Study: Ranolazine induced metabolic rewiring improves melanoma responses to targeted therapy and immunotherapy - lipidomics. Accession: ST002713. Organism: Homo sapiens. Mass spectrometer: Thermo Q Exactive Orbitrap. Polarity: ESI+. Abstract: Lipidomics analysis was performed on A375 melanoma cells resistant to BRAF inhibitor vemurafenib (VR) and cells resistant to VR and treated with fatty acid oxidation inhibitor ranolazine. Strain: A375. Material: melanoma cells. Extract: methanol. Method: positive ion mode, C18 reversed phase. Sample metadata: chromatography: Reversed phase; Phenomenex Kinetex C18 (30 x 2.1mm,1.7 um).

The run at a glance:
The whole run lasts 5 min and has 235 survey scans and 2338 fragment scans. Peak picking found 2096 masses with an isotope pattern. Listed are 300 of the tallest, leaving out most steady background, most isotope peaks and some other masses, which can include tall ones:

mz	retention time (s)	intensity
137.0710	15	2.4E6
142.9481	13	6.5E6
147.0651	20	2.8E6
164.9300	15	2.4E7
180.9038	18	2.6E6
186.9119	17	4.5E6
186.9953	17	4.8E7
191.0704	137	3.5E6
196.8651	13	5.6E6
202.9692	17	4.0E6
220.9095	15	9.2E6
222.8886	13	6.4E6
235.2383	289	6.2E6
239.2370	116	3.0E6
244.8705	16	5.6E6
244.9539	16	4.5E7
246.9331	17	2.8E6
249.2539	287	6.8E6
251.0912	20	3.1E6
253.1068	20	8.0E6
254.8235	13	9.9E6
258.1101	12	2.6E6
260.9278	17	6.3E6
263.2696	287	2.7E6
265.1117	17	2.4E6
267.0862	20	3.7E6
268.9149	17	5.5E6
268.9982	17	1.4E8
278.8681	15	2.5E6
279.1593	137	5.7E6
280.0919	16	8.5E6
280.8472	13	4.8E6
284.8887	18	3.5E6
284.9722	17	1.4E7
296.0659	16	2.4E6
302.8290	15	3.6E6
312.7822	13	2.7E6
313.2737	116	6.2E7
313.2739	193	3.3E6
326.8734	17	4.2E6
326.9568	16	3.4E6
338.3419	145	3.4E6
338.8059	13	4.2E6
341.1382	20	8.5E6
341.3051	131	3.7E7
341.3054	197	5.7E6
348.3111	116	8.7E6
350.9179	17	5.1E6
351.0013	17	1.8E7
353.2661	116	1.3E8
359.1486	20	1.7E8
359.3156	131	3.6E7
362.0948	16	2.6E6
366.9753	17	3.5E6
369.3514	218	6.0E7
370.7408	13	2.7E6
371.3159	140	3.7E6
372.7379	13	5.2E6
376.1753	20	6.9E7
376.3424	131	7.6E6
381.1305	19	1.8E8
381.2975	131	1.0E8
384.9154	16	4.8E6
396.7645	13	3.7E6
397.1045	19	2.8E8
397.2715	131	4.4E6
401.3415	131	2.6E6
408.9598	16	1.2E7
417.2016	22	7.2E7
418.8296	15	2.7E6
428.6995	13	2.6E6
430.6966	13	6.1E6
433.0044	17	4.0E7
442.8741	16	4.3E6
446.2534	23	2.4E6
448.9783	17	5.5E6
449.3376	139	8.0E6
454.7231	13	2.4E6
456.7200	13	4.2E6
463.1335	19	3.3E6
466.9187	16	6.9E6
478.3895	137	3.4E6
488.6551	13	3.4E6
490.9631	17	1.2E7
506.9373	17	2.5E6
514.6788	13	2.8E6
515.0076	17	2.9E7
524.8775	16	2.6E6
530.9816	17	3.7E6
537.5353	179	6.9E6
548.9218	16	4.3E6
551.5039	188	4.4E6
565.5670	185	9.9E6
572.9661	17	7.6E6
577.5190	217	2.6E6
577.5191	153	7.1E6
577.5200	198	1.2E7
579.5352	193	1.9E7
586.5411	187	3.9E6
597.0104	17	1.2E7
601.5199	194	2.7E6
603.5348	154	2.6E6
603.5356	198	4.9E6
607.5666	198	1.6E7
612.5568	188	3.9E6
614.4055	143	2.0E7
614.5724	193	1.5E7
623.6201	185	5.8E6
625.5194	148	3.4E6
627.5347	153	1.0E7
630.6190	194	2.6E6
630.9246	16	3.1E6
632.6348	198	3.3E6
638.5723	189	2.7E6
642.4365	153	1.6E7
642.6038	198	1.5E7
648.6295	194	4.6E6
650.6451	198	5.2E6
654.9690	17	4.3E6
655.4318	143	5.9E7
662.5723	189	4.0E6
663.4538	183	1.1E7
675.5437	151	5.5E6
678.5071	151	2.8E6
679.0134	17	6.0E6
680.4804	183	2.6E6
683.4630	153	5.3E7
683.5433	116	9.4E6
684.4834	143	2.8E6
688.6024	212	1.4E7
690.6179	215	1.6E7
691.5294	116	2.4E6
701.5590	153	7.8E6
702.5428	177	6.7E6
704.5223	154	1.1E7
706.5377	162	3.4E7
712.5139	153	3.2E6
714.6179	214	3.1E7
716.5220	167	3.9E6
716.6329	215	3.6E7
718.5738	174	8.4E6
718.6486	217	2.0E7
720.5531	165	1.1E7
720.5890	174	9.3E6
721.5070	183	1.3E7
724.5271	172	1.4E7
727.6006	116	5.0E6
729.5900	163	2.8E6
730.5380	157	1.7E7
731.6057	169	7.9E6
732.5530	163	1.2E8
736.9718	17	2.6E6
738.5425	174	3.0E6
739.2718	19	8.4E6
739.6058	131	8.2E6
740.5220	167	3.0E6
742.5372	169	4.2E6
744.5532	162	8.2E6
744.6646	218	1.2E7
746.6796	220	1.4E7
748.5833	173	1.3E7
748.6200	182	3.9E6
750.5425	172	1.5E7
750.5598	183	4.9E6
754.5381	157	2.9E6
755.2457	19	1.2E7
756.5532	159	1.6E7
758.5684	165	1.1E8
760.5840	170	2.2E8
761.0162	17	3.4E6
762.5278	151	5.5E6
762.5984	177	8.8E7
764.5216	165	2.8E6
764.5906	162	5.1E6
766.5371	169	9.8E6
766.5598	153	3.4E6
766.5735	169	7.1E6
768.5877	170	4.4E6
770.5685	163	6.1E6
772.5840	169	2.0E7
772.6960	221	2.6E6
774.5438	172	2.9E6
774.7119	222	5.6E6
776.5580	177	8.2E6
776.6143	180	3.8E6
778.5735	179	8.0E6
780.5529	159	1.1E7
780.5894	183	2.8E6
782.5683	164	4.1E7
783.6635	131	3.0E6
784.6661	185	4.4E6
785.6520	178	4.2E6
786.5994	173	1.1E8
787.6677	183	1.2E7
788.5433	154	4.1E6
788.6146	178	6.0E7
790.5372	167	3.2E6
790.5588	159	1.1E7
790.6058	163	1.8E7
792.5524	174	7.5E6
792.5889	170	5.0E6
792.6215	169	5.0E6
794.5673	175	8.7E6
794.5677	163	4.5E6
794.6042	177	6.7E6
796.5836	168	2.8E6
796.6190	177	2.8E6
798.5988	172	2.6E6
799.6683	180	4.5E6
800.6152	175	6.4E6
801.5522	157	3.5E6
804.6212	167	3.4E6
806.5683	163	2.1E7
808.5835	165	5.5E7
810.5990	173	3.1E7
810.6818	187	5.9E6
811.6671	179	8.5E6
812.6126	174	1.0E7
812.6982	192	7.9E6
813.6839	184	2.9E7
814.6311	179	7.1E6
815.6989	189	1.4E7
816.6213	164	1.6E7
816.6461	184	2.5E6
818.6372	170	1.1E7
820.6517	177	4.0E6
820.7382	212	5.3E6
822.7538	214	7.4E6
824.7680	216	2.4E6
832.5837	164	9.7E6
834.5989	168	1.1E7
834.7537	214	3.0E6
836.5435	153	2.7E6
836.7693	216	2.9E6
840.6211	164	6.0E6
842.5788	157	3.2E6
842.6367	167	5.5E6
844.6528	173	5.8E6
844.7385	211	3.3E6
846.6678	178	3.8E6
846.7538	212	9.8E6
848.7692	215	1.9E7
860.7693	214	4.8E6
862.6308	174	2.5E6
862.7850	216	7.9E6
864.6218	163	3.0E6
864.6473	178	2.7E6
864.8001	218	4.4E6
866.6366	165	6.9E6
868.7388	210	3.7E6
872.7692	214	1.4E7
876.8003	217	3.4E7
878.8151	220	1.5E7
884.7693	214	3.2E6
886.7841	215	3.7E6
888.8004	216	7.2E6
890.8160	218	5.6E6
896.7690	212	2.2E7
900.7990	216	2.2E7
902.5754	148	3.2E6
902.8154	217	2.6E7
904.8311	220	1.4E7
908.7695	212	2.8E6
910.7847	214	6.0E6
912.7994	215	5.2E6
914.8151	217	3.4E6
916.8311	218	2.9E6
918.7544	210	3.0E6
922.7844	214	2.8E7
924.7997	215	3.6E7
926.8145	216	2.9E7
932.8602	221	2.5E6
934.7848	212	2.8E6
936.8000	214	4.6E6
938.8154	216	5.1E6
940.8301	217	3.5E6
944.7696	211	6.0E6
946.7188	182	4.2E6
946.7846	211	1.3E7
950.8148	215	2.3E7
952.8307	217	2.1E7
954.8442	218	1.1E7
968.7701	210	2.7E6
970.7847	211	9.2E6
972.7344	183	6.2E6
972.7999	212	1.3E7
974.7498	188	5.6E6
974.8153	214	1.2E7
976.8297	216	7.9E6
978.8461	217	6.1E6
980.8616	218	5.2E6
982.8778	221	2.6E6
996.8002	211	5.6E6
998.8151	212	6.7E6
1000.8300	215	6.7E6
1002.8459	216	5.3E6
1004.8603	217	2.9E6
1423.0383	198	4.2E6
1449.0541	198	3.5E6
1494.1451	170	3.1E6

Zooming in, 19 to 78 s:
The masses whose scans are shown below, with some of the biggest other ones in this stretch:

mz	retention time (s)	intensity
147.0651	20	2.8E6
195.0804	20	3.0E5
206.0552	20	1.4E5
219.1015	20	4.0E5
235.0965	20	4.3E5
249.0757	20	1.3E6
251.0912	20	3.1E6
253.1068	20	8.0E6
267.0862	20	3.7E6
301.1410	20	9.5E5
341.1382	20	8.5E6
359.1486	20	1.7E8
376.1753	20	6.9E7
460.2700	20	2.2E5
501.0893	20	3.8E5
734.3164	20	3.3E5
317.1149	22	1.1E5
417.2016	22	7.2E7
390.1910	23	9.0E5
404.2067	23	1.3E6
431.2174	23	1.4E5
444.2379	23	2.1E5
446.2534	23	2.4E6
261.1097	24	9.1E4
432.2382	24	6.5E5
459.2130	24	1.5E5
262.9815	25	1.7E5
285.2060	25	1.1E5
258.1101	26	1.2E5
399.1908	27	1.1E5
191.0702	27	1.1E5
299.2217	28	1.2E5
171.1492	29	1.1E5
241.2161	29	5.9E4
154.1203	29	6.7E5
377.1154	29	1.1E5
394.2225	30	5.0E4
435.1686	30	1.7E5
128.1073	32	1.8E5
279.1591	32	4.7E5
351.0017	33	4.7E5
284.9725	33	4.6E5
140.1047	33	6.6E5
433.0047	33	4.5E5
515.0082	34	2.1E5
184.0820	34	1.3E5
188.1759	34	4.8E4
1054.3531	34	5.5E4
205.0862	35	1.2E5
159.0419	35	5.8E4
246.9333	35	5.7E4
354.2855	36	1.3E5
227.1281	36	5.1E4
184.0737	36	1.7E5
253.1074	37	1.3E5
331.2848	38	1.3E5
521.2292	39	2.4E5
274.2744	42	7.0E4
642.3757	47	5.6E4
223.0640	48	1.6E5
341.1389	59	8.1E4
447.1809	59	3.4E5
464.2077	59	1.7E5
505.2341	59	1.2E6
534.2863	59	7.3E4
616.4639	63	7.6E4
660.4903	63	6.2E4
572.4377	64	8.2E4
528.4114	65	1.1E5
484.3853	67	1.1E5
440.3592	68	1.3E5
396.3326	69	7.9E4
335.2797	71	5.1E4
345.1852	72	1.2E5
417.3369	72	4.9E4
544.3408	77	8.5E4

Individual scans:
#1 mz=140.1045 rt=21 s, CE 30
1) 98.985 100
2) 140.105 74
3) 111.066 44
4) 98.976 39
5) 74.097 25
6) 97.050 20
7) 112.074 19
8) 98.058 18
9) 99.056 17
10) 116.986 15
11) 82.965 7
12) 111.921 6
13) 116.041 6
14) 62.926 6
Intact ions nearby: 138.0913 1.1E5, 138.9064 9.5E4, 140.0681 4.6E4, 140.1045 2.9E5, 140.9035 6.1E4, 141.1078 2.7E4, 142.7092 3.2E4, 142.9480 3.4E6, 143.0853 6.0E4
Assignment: Losses from the precursor: C2H4 to 112.074, C3H6 to 98.058. By mass alone: 74.097 C4H12N+.

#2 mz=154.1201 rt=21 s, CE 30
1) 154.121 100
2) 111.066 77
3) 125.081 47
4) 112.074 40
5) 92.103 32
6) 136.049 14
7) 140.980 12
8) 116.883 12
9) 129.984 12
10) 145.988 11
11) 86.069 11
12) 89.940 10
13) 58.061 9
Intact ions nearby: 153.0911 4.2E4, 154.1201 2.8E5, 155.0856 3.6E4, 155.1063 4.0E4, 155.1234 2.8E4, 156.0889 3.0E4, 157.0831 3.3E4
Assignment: Tentative composition C7H17NNaO+. This scan alone may not settle the call. Estimated probability 0.71.
Possible structures for C7H17NO [M+Na]+ (probability):
- N,N-diethylpropan-2-amine oxide, CC[N+]([O-])(CC)C(C)C (0.18)
- N,N-diethylpropan-1-amine oxide, CCC[N+]([O-])(CC)CC (in silico) (0.05)
- none of these (0.77)
Peak formulas, by exact mass:
- 112.074: C4H11NNaO+
- 154.121: C7H17NNaO+ precursor

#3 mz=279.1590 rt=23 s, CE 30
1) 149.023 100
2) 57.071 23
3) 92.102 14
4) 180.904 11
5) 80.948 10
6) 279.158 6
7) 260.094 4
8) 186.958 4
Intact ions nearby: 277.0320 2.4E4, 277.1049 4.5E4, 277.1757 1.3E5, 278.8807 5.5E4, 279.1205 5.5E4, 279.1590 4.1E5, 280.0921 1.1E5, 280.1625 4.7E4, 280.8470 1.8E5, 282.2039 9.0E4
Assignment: C16H23O4+; most likely C16H22O4 as [M+H]+. No structure assigned. Estimated probability 0.97. Likely class: Benzene and substituted derivatives.
Peak formulas, by exact mass:
- 57.071: C4H9+
- 149.023: C8H5O3+
- 279.158: C16H23O4+ precursor

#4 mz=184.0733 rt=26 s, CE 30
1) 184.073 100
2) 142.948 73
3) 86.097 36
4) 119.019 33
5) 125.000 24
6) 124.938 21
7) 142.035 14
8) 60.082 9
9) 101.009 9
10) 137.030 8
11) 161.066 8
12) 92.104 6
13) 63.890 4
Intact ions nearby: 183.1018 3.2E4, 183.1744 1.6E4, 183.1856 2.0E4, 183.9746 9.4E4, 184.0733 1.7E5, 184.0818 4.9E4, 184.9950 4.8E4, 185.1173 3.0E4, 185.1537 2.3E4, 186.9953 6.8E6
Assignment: Composition C5H15NO4P+; not identified further.

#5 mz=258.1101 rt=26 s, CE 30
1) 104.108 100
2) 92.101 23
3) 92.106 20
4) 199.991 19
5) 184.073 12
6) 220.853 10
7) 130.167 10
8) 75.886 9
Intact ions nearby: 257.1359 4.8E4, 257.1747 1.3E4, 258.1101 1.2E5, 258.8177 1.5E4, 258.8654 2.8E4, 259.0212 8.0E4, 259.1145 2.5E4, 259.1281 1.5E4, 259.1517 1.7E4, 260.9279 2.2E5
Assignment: Tentative composition C8H21NO6P+. Estimated probability 0.83.
Peak formulas, by exact mass:
- 104.108: C5H14NO+
- 184.073: C5H15NO4P+

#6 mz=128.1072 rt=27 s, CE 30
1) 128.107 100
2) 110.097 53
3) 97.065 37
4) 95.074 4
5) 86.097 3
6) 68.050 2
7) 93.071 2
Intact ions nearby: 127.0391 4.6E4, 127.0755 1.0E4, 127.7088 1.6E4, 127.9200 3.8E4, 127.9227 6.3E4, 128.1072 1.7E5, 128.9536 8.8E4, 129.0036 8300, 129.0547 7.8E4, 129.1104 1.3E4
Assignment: C7H14NO+; most likely C7H13NO as [M+H]+. No structure assigned. Estimated probability 0.91.
Possible structures for C7H13NO [M+H]+ (probability):
- 5-methyliminohexan-2-one, CN=C(C)CCC(C)=O (0.21)
- none of these (0.79)
Peak formulas, by exact mass:
- 68.050: C4H6N+
- 86.097: C5H12N+
- 93.071: C7H9+
- 97.065: C6H9O+
- 110.097: C7H12N+
- 128.107: C7H14NO+ precursor

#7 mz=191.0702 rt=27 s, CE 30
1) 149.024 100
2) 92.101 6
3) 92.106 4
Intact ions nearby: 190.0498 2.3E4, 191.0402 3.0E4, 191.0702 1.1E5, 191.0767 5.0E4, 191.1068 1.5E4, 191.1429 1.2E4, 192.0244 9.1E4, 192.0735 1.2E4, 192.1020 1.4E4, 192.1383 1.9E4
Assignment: Composition C11H11O3+; not identified further. Estimated probability 0.96.
Peak formulas, by exact mass:
- 149.024: C8H5O3+

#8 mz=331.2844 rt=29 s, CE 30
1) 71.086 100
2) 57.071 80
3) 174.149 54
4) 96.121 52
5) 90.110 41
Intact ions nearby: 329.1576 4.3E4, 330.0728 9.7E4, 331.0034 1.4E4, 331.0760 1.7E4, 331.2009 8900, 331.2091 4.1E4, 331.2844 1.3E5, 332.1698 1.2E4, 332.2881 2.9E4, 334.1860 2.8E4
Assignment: Composition C19H39O4+; not identified further. Estimated probability 0.98.
Peak formulas, by exact mass:
- 57.071: C4H9+
- 71.086: C5H11+

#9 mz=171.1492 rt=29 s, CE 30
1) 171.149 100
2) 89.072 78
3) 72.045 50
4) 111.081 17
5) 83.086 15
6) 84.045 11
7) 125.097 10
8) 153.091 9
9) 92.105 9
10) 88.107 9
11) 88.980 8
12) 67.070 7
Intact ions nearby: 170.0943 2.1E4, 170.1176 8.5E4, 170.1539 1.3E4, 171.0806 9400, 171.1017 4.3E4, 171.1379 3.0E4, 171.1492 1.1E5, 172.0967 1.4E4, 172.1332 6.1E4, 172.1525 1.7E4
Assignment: [M+H]+ of C9H18N2O; best candidate, uncertain: 3-Cyclohexyl-1,1-dimethylurea, CN(C)C(=O)NC1CCCCC1. Estimated probability 0.63.
Possible structures for C9H18N2O [M+H]+ (probability):
- 3-Cyclohexyl-1,1-dimethylurea, CN(C)C(=O)NC1CCCCC1 (0.63)
- none of these (0.37)
Peak formulas, by exact mass:
- 72.045: C3H6NO+
- 83.086: C6H11+
- 84.045: C4H6NO+
- 89.072: C3H9N2O+
- 111.081: C7H11O+
- 125.097: C8H13O+
- 171.149: C9H19N2O+ precursor

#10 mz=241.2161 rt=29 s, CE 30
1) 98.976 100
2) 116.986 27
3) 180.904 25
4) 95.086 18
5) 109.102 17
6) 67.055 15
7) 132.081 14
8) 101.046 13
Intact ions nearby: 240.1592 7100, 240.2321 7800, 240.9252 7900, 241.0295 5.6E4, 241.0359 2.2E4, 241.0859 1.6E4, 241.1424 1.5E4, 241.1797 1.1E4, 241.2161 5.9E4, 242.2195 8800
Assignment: By mass alone: 109.102 C8H13+, 95.086 C7H11+, 67.055 C5H7+. The spectrum may be mixed.

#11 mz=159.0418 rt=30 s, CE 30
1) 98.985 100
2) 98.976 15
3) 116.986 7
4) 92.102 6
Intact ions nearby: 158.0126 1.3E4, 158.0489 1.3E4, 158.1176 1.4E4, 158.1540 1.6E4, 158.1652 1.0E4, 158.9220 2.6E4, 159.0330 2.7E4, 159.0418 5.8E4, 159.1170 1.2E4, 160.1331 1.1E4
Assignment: Ranked ion formulas (unconfirmed): C8H8NaO2+, score 0.09. The spectrum may be mixed.

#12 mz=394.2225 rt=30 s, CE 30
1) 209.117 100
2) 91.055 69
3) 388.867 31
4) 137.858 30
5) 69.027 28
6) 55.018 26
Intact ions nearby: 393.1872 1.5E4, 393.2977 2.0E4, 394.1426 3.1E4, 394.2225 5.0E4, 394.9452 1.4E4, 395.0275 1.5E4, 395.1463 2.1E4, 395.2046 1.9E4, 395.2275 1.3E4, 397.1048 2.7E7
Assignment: Tentative composition C21H32NO6+.

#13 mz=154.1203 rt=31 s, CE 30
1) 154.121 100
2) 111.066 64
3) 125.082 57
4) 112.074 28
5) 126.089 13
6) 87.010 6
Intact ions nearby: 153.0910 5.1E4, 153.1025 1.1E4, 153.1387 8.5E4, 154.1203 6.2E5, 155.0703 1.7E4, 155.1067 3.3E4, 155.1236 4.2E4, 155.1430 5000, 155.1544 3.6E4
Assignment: Tentative composition C7H17NNaO+. Estimated probability 0.73.
Possible structures for C7H17NO [M+Na]+ (probability):
- N,N-diethylpropan-2-amine oxide, CC[N+]([O-])(CC)C(C)C (0.27)
- N,N-diethylpropan-1-amine oxide, CCC[N+]([O-])(CC)CC (in silico) (0.07)
- none of these (0.66)
Peak formulas, by exact mass:
- 112.074: C4H11NNaO+
- 126.089: C5H13NNaO+
- 154.121: C7H17NNaO+ precursor

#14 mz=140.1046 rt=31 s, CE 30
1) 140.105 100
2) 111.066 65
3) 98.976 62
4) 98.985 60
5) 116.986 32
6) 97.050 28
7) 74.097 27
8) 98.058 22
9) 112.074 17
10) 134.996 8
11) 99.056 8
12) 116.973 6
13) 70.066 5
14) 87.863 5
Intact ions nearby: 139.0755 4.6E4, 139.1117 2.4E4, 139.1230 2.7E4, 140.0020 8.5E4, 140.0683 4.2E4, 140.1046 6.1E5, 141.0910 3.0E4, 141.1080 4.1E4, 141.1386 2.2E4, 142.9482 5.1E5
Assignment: Losses from the precursor: C2H4 to 112.074, C3H6 to 98.058. By mass alone: 74.097 C4H12N+, 70.066 C4H8N+.

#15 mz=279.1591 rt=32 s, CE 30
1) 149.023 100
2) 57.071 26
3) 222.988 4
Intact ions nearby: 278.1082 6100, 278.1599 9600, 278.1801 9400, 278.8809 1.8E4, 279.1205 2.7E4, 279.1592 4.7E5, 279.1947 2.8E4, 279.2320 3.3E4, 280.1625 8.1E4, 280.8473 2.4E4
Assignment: [M+H]+ of C16H22O4; a weak lead is Diisobutyl phthalate, CC(C)COC(=O)c1ccccc1C(=O)OCC(C)C or something close to it. Estimated probability 0.52.
Peak formulas, by exact mass:
- 57.071: C4H9+
- 149.023: C8H5O3+

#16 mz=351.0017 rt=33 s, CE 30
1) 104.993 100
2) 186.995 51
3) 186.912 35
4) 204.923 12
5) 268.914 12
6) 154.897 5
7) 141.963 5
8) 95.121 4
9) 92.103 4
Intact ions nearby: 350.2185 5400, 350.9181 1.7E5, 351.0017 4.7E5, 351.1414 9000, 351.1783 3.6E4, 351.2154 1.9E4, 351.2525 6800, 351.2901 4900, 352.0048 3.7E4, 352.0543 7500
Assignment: Reads as salt cluster ion (C8H12O8Na5+). Estimated probability 0.97.

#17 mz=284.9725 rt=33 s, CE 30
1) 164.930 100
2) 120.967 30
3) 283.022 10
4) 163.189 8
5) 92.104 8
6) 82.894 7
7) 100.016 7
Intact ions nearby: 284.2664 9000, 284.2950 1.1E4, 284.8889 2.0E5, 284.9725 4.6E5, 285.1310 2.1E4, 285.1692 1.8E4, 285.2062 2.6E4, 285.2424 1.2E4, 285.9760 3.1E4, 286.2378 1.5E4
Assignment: Reads as inorganic or metal-containing ion. Estimated probability 0.80.

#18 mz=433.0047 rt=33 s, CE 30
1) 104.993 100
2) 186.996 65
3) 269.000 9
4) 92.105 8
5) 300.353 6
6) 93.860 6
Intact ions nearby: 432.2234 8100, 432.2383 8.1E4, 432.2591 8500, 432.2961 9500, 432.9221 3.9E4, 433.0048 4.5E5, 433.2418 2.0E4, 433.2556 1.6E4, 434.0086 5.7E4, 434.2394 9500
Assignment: Reads as salt cluster ion (C10H15O10Na6+). Estimated probability 0.87.

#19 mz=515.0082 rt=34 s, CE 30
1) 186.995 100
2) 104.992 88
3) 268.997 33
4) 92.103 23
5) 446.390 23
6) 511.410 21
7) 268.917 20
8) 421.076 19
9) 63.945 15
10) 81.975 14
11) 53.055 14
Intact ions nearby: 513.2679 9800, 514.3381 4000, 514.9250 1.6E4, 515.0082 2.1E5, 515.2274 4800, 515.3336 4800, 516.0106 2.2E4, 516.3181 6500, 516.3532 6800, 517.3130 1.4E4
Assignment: Reads as salt cluster ion (C12H18O12Na7+). Estimated probability 0.53.

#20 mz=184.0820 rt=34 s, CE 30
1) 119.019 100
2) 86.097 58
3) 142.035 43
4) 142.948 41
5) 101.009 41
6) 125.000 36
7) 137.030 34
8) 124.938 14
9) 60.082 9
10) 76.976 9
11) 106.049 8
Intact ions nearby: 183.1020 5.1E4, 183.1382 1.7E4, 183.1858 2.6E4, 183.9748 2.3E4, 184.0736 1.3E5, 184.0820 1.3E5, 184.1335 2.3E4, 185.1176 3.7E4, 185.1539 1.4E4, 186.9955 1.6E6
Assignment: Losses from the precursor: C3H6 to 142.035. The spectrum may be mixed.

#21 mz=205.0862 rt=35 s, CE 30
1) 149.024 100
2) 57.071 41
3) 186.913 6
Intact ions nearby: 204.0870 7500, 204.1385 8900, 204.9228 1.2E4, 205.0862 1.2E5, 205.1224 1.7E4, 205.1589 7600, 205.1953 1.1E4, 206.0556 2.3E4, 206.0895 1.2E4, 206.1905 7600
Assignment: Composition C12H13O3+; not identified further. Estimated probability 0.92.
Peak formulas, by exact mass:
- 57.071: C4H9+
- 149.024: C8H5O3+

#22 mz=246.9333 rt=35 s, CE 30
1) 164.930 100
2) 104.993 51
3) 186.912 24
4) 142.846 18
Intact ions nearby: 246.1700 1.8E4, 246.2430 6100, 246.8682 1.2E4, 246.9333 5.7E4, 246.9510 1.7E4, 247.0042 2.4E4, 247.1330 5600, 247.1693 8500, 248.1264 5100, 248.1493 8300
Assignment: Reads as inorganic or metal-containing ion. Estimated probability 0.65. The spectrum may be mixed.

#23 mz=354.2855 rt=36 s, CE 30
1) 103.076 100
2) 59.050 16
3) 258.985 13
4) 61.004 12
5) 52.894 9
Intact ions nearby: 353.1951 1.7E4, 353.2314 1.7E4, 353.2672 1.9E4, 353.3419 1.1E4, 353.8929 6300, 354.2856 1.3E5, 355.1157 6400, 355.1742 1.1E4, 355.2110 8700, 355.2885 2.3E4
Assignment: Tentative composition C17H40NO6+. This scan alone may not settle the call. Estimated probability 0.69.
Possible structures for C17H36O6 [M+NH4]+ (probability):
- CCCCCCOCCOCCOCCOCCOCCOC (0.14)
- none of these (0.86)
Peak formulas, by exact mass:
- 59.050: C3H7O+
- 103.076: C5H11O2+

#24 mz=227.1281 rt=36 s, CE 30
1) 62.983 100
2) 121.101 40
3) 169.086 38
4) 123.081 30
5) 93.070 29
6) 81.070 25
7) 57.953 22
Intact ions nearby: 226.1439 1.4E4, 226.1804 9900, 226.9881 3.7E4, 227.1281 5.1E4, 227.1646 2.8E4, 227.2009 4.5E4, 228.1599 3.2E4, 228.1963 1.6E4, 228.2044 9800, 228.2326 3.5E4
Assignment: Tentative composition C12H19O4+. This spectrum alone may not be enough to confirm it. The spectrum may be mixed.

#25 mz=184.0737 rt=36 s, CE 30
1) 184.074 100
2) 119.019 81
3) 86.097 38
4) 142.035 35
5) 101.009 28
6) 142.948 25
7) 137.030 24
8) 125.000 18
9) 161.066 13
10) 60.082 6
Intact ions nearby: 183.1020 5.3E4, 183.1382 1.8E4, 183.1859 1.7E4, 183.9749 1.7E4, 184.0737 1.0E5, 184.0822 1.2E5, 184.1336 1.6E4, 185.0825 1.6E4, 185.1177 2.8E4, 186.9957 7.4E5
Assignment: Tentative composition C5H15NO4P+. This spectrum alone may not be enough to confirm it. Much of the strong signal is not assigned to this ion. The spectrum may be mixed.

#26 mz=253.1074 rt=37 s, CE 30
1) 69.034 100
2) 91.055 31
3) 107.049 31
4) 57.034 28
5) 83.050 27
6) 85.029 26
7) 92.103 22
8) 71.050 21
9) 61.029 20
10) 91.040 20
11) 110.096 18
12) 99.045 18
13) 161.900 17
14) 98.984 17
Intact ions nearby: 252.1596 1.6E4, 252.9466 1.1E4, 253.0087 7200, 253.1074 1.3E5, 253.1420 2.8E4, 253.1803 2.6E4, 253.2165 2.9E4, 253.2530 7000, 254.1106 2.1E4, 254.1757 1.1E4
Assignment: C13H17O5+; most likely C13H16O5 as [M+H]+. No structure assigned. Estimated probability 0.82.
Possible structures for C13H16O5 [M+H]+ (probability):
- OC1COC2COC(c3ccccc3)OC2C1O (0.34)
- OCC(O)C1OC(c2ccccc2)OC2COC21 (0.05)
- none of these (0.61)
Peak formulas, by exact mass:
- 57.034: C3H5O+
- 61.029: C2H5O2+
- 69.034: C4H5O+
- 71.050: C4H7O+
- 83.050: C5H7O+
- 85.029: C4H5O2+
- 91.040: C3H7O3+
- 91.055: C7H7+
- 99.045: C5H7O2+
- 107.049: C7H7O+

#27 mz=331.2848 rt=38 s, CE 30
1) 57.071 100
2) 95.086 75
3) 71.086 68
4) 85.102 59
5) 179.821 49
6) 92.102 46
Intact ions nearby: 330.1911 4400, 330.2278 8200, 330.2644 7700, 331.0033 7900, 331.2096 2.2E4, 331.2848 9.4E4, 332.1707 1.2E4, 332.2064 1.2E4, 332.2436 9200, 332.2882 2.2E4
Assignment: Tentatively the lipid MG 16:0 (C19H38O4, [M+H]+). Estimated probability 0.55.
Peak formulas, by exact mass:
- 57.071: C4H9+
- 71.086: C5H11+
- 85.102: C6H13+
- 95.086: C7H11+

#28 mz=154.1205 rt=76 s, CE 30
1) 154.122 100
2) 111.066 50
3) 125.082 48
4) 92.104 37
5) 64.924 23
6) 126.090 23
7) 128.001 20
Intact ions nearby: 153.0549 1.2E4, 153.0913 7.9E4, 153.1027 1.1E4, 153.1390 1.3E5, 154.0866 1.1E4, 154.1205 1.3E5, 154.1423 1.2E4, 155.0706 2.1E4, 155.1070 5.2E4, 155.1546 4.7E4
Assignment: Tentative composition C7H17NNaO+. This scan alone may not settle the call. Estimated probability 0.71.
Possible structures for C7H17NO [M+Na]+ (probability):
- N,N-diethylpropan-2-amine oxide, CC[N+]([O-])(CC)C(C)C (0.18)
- N,N-diethylpropan-1-amine oxide, CCC[N+]([O-])(CC)CC (in silico) (0.05)
- none of these (0.77)
Peak formulas, by exact mass:
- 126.090: C5H13NNaO+
- 154.122: C7H17NNaO+ precursor

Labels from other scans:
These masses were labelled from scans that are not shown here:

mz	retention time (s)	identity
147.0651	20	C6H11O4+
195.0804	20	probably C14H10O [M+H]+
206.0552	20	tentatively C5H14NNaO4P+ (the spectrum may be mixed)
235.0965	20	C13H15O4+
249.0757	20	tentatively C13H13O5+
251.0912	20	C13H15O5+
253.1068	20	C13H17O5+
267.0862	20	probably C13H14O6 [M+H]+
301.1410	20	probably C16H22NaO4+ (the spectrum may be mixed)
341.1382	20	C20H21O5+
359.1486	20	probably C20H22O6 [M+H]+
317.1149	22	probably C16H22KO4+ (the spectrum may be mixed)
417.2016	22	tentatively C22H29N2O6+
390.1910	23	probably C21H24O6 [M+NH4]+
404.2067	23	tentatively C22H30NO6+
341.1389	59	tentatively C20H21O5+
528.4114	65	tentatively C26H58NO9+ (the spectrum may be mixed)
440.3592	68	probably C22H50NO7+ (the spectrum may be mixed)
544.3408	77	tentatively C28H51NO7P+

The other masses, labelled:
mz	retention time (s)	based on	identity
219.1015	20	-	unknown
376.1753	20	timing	probably [M+NH4]+ of the molecule that gives 359.1486 (C20H22O6)
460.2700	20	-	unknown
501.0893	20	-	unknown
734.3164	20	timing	probably [2M+NH4]+ of the molecule that gives 359.1486 (C20H22O6)
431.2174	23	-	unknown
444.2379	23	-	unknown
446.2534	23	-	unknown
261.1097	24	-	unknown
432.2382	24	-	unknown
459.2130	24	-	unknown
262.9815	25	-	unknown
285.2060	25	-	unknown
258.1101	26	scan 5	tentatively C8H21NO6P+
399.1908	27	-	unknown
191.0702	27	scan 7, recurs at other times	C11H11O3+ (perhaps background, or a peak's tail)
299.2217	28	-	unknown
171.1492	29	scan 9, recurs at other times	tentatively 3-Cyclohexyl-1,1-dimethylurea, C9H18N2O [M+H]+ (perhaps background, or a peak's tail)
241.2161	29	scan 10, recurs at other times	unknown (perhaps background, or a peak's tail)
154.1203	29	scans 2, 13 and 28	tentatively C7H17NNaO+
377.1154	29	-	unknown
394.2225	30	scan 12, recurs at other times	tentatively C21H32NO6+ (perhaps background, or a peak's tail)
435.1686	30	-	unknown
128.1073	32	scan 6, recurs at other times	probably C7H13NO [M+H]+ (perhaps background, or a peak's tail)
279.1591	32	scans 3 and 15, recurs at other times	tentatively Diisobutyl phthalate or an isomer, C16H22O4 [M+H]+, usually a lab contaminant (perhaps background, or a peak's tail)
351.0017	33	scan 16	probably a salt cluster ion
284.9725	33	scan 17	probably an inorganic or metal-containing ion
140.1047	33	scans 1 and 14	unknown
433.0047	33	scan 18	probably a salt cluster ion
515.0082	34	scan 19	probably a salt cluster ion
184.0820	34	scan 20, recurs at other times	unknown (perhaps background, or a peak's tail)
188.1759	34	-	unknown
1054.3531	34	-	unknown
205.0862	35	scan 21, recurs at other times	C12H13O3+ (perhaps background, or a peak's tail)
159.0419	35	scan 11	unknown
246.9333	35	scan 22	probably an inorganic or metal-containing ion
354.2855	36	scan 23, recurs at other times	tentatively C17H40NO6+ (perhaps background, or a peak's tail)
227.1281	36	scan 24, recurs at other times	tentatively C12H19O4+ (the spectrum may be mixed) (perhaps background, or a peak's tail)
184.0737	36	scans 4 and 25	probably C5H15NO4P+
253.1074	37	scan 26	probably C13H16O5 [M+H]+
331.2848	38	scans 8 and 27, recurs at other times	tentatively MG 16:0, C19H38O4 [M+H]+ (perhaps background, or a peak's tail)
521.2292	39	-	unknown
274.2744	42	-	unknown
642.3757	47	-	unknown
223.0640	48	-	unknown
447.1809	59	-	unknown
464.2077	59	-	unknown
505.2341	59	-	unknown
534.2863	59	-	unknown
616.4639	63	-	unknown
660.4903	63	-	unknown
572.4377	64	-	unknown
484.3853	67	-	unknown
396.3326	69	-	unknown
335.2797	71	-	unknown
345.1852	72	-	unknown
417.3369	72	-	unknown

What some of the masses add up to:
- At 20 s, 3 masses probably come from one molecule, C20H22O6: 359.1486 [M+H]+, 376.1753 [M+NH4]+ and 734.3164 [2M+NH4]+.